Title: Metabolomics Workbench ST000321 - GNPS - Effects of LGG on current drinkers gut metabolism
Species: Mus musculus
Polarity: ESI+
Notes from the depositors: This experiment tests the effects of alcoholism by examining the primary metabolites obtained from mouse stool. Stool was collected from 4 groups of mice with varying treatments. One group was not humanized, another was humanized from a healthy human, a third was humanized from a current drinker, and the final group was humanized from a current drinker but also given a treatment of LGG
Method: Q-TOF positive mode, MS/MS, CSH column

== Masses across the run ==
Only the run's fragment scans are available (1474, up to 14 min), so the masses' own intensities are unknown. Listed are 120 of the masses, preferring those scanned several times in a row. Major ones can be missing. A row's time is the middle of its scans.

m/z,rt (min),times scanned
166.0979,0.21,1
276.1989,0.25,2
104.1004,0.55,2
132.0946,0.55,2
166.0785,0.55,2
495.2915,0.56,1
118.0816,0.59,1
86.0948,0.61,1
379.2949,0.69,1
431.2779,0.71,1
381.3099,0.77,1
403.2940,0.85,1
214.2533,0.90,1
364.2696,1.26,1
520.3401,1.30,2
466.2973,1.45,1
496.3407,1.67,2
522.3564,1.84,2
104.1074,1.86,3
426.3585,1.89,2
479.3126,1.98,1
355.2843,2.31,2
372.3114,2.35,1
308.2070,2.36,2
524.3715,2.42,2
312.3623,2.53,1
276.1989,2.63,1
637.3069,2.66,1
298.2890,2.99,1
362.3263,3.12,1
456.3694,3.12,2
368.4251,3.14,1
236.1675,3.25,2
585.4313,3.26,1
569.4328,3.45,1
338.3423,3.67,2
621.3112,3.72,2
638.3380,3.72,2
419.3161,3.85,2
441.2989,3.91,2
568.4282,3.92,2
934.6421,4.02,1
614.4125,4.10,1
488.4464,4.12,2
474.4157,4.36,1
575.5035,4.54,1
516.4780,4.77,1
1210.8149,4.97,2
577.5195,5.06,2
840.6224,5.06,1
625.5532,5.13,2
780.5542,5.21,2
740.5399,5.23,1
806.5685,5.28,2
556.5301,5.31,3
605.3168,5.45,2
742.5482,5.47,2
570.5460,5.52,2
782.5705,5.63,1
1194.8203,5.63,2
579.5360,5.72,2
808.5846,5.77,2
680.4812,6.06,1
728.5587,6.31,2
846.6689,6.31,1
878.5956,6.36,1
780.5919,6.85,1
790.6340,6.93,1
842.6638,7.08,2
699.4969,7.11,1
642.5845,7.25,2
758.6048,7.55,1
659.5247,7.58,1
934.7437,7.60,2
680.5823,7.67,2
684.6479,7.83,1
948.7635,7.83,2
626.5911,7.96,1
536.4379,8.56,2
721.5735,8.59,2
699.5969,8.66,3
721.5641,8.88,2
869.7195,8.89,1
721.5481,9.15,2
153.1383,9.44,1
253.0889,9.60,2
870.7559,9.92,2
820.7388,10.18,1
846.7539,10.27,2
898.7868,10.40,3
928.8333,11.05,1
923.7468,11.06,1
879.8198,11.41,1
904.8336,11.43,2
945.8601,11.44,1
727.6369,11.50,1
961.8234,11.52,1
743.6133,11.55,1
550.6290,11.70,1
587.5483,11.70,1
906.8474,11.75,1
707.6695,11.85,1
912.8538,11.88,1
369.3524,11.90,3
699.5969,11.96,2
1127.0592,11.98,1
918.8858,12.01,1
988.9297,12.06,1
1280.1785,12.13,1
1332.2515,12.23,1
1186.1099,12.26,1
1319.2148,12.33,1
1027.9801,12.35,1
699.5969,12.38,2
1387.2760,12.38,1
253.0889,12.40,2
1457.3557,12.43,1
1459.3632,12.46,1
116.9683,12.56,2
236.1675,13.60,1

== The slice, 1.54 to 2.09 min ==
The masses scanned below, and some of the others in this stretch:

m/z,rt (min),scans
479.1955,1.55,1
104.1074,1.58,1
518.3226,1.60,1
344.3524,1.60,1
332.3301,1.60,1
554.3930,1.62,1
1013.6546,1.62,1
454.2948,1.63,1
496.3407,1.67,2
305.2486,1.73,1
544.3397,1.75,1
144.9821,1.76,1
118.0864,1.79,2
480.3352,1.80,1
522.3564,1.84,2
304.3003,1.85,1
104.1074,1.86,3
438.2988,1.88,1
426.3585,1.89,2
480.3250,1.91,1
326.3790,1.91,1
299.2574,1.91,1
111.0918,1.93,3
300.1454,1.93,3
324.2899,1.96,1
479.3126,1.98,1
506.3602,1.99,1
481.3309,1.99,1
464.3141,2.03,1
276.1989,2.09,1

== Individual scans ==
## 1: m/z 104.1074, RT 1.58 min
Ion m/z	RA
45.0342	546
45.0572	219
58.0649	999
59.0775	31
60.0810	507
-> [M]+, C5H14NO, C[N+](C)(C)CCO, Choline [level 2].
Peaks:
60.0810 = C3H10N+ protonated trimethylamine
58.0649 = C3H8N+ dimethyliminium
45.0342 = C2H5O+ loss of C3H9N

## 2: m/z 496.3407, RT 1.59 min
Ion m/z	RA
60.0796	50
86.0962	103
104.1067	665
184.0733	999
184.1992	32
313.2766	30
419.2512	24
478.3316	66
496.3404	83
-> Level 3: LPC 16:0 | C24H50NO7P | [M+H]+.
Peaks:
496.3404 = C24H51NO7P+ precursor
184.0733 = C5H15NO4P+
104.1067 = C5H14NO+
86.0962 = C5H12N+

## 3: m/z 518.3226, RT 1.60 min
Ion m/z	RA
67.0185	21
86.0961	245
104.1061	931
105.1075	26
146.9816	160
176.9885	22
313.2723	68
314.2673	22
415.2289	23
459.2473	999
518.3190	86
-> Comes out with scan 2, and together they fit one molecule, C24H50NO7P, as [M+H]+ there and [M+Na]+ here. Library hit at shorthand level: LPC 16:0 | C24H50NO7P | [M+Na]+.
Peaks:
518.3190 = C24H50NNaO7P+ precursor
459.2473 = C21H41NaO7P+ loss of C3H9N
313.2723 = C19H37O3+
146.9816 = C2H5NaO4P+
104.1061 = C5H14NO+
86.0961 = C5H12N+

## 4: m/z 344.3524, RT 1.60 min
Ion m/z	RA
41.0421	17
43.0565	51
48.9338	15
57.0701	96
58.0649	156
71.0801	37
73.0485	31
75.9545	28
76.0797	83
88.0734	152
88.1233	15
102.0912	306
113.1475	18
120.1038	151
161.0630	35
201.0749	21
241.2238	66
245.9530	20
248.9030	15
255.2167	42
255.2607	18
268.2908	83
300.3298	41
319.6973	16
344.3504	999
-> Low-mass fragments fit 102.0912 C5H12NO+, 58.0649 C3H8N+, 57.0701 C4H9+.

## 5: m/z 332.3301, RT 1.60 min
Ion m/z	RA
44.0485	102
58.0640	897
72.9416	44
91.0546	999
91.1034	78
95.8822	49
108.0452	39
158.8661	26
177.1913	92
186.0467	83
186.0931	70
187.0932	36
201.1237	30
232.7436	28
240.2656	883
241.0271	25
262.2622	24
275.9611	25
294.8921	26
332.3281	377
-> Best ion formula, uncertain: C23H42N+. This scan alone may not settle the call.

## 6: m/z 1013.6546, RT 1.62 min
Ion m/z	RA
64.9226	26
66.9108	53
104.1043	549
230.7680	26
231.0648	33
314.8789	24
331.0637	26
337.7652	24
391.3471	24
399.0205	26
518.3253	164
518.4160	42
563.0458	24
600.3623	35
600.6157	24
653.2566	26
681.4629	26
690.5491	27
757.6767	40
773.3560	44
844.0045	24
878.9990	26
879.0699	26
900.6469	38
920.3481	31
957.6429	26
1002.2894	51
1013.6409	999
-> Comes out with scan 2, and together they fit one molecule, C24H50NO7P, as [M+H]+ there and [2M+Na]+ here. That would make the ion C48H100N2NaO14P2+.

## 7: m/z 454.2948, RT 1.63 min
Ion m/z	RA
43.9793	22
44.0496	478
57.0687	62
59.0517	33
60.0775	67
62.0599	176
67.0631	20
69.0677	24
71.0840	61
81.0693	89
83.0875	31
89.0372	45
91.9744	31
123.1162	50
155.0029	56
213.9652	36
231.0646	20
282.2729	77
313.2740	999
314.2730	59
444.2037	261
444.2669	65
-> Lipid: LPE 16:0 (C21H44NO7P, [M+H]+). The spectrum gives chain length, not branching or attachment site.
Peaks:
313.2740 = C19H37O3+
123.1162 = C9H15+
81.0693 = C6H9+
62.0599 = C2H8NO+
44.0496 = C2H6N+

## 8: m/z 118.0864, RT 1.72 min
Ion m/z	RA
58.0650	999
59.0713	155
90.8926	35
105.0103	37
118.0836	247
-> The ion is C5H12NO2+.
Peaks:
58.0650 = C3H8N+ loss of C2H4O2

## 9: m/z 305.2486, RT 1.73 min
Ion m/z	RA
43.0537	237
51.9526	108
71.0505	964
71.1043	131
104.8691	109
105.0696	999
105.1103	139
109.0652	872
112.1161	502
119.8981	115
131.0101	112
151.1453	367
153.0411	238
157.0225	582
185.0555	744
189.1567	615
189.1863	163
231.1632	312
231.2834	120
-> Best ion formula, uncertain: C20H33O2+. Some main peaks are unassigned, so the spectrum may be mixed.

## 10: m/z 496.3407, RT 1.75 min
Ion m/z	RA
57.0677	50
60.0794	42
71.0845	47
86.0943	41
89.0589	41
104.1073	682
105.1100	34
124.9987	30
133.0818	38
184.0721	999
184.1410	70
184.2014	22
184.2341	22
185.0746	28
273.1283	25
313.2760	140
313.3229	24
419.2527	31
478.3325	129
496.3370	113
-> Level 3: LPC 16:0 | C24H50NO7P | [M+H]+.
Peaks:
496.3370 = C24H51NO7P+ precursor
313.2760 = C22H35N+•
184.0721 = C5H15NO4P+
104.1073 = C5H14NO+
71.0845 = C5H11+

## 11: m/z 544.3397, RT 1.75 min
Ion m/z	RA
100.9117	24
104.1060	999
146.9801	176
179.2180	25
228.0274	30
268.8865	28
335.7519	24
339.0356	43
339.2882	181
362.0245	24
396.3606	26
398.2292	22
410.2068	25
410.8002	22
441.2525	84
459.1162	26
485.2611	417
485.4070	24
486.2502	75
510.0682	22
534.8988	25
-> Ion C26H52NNaO7P+, likely [M+Na]+ of C26H52NO7P; structure open.
Peaks:
485.2611 = C23H43NaO7P+ loss of C3H9N
339.2882 = C21H39O3+
104.1060 = C5H14NO+

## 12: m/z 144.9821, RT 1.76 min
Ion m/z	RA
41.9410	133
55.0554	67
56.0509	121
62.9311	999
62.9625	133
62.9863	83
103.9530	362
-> Likely inorganic or metal-containing ion.

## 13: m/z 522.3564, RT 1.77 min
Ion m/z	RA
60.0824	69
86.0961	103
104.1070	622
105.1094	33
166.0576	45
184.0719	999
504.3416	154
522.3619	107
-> Level 3: LPC 18:1 | C26H52NO7P | [M+H]+. Double-bond position and branching are not determined.
Peaks:
504.3416 = C26H51NO6P+ loss of H2O
184.0719 = C5H15NO4P+
104.1070 = C5H14NO+
86.0961 = C5H12N+

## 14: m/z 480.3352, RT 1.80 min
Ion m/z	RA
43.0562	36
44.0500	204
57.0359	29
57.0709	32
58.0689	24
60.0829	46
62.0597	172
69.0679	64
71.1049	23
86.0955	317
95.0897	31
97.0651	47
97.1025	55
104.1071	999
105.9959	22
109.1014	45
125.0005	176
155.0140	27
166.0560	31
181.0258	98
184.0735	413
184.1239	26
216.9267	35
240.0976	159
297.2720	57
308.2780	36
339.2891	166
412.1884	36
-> Low-mass fragments fit 104.1071 C5H14NO+, 86.0955 C5H12N+, 62.0597 C2H8NO+, 44.0500 C2H6N+. Commonly read as 104.1071 (choline), though other structures fit.

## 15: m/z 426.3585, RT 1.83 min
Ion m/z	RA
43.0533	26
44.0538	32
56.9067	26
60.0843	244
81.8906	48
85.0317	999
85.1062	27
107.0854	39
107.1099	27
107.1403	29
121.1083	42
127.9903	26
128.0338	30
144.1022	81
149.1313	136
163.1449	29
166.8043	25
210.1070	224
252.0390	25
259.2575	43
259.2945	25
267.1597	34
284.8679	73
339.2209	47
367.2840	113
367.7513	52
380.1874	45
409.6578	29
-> The ion is C25H48NO4+. Some main peaks are unassigned, so the spectrum may be mixed.

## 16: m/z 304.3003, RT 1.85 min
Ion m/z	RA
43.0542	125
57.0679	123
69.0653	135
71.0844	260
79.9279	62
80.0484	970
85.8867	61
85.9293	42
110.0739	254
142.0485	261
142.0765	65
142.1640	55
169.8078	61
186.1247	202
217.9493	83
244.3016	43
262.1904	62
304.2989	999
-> The ion is C21H38N+.

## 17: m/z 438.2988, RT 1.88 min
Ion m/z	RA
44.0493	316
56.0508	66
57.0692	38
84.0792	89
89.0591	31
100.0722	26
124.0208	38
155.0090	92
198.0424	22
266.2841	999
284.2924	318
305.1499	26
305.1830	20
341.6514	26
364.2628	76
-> Best ion formula, uncertain: C21H45NO6P+. This spectrum alone may not be enough to confirm it.
Peaks:
266.2841 = C18H36N+
44.0493 = C2H6N+

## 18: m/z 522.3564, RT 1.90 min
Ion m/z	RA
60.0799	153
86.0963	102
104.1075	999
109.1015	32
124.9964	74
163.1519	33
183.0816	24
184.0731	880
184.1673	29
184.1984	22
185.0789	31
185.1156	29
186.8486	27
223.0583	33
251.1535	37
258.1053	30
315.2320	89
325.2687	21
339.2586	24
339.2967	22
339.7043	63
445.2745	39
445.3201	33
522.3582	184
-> Level 3: LPC 18:1 | C26H52NO7P | [M+H]+.
Peaks:
522.3582 = C26H53NO7P+ precursor
184.0731 = C5H15NO4P+
104.1075 = C5H14NO+
86.0963 = C5H12N+
60.0799 = C3H10N+

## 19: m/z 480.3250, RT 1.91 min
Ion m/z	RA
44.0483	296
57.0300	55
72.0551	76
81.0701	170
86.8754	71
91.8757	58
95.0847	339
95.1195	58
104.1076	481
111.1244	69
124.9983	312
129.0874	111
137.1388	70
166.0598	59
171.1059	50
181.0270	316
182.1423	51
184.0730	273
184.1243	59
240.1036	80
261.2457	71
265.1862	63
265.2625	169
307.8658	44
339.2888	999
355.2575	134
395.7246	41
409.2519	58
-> Low-mass fragments fit 95.0847 C7H11+, 81.0701 C6H9+, 72.0551 C2H6N3+.

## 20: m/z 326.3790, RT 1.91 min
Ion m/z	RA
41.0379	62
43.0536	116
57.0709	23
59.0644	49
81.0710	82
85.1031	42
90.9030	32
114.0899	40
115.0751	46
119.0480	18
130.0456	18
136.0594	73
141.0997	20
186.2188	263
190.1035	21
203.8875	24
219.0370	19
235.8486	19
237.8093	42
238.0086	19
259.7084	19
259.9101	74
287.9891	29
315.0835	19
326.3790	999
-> Best ion formula, uncertain: C22H48N+.

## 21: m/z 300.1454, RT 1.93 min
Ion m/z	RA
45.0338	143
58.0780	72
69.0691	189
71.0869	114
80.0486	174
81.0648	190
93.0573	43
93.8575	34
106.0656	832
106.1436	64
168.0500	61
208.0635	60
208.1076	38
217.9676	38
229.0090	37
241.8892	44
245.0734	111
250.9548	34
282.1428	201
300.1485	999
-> Low-mass fragments fit 106.0656 C7H8N+, 80.0486 C5H6N+, 69.0691 C5H9+, 45.0338 C2H5O+. Formula candidates: C14H22NO6+, score 0.16.

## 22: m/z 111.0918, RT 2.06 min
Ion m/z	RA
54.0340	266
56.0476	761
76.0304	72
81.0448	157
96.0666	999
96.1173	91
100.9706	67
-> The ion is C6H11N2+. This scan alone may not settle the call. Some main peaks are unassigned, so the spectrum may be mixed.

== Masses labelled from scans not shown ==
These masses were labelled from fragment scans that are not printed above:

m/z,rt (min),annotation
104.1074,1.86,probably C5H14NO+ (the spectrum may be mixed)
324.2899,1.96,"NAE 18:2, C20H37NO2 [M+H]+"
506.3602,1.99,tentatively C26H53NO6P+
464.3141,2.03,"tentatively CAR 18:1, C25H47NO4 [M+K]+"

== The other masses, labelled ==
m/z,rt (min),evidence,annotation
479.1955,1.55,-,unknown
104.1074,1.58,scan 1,"putatively Choline, C5H14NO [M]+"
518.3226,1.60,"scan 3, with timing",probably [M+Na]+ of the molecule that gives 496.3407 (LPC 16:0)
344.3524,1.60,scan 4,unknown
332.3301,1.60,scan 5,tentatively C23H42N+
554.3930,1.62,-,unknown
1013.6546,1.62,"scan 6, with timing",probably [2M+Na]+ of the molecule that gives 496.3407 (LPC 16:0)
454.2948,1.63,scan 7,"LPE 16:0, C21H44NO7P [M+H]+"
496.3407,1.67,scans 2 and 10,"LPC 16:0, C24H50NO7P [M+H]+"
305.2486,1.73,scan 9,tentatively C20H33O2+ (the spectrum may be mixed)
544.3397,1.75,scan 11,probably C26H52NO7P [M+Na]+
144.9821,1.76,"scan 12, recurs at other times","probably an inorganic or metal-containing ion (perhaps background, or a peak's tail)"
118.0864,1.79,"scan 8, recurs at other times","C5H12NO2+ (perhaps background, or a peak's tail)"
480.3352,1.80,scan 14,unknown
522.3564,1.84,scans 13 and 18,"LPC 18:1, C26H52NO7P [M+H]+"
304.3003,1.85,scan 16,probably C21H38N+
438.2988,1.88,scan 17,tentatively C21H45NO6P+
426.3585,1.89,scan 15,probably C25H48NO4+ (the spectrum may be mixed)
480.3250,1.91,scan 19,unknown
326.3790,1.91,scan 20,tentatively C22H48N+
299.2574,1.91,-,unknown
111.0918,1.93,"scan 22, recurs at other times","probably C6H11N2+ (the spectrum may be mixed) (perhaps background, or a peak's tail)"
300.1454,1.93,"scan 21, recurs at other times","unknown (perhaps background, or a peak's tail)"
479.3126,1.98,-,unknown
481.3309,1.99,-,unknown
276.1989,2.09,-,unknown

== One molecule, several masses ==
- At 1.67 min, 3 masses probably come from one molecule, LPC 16:0 (C24H50NO7P): 496.3407 [M+H]+, 518.3226 [M+Na]+ and 1013.6546 [2M+Na]+.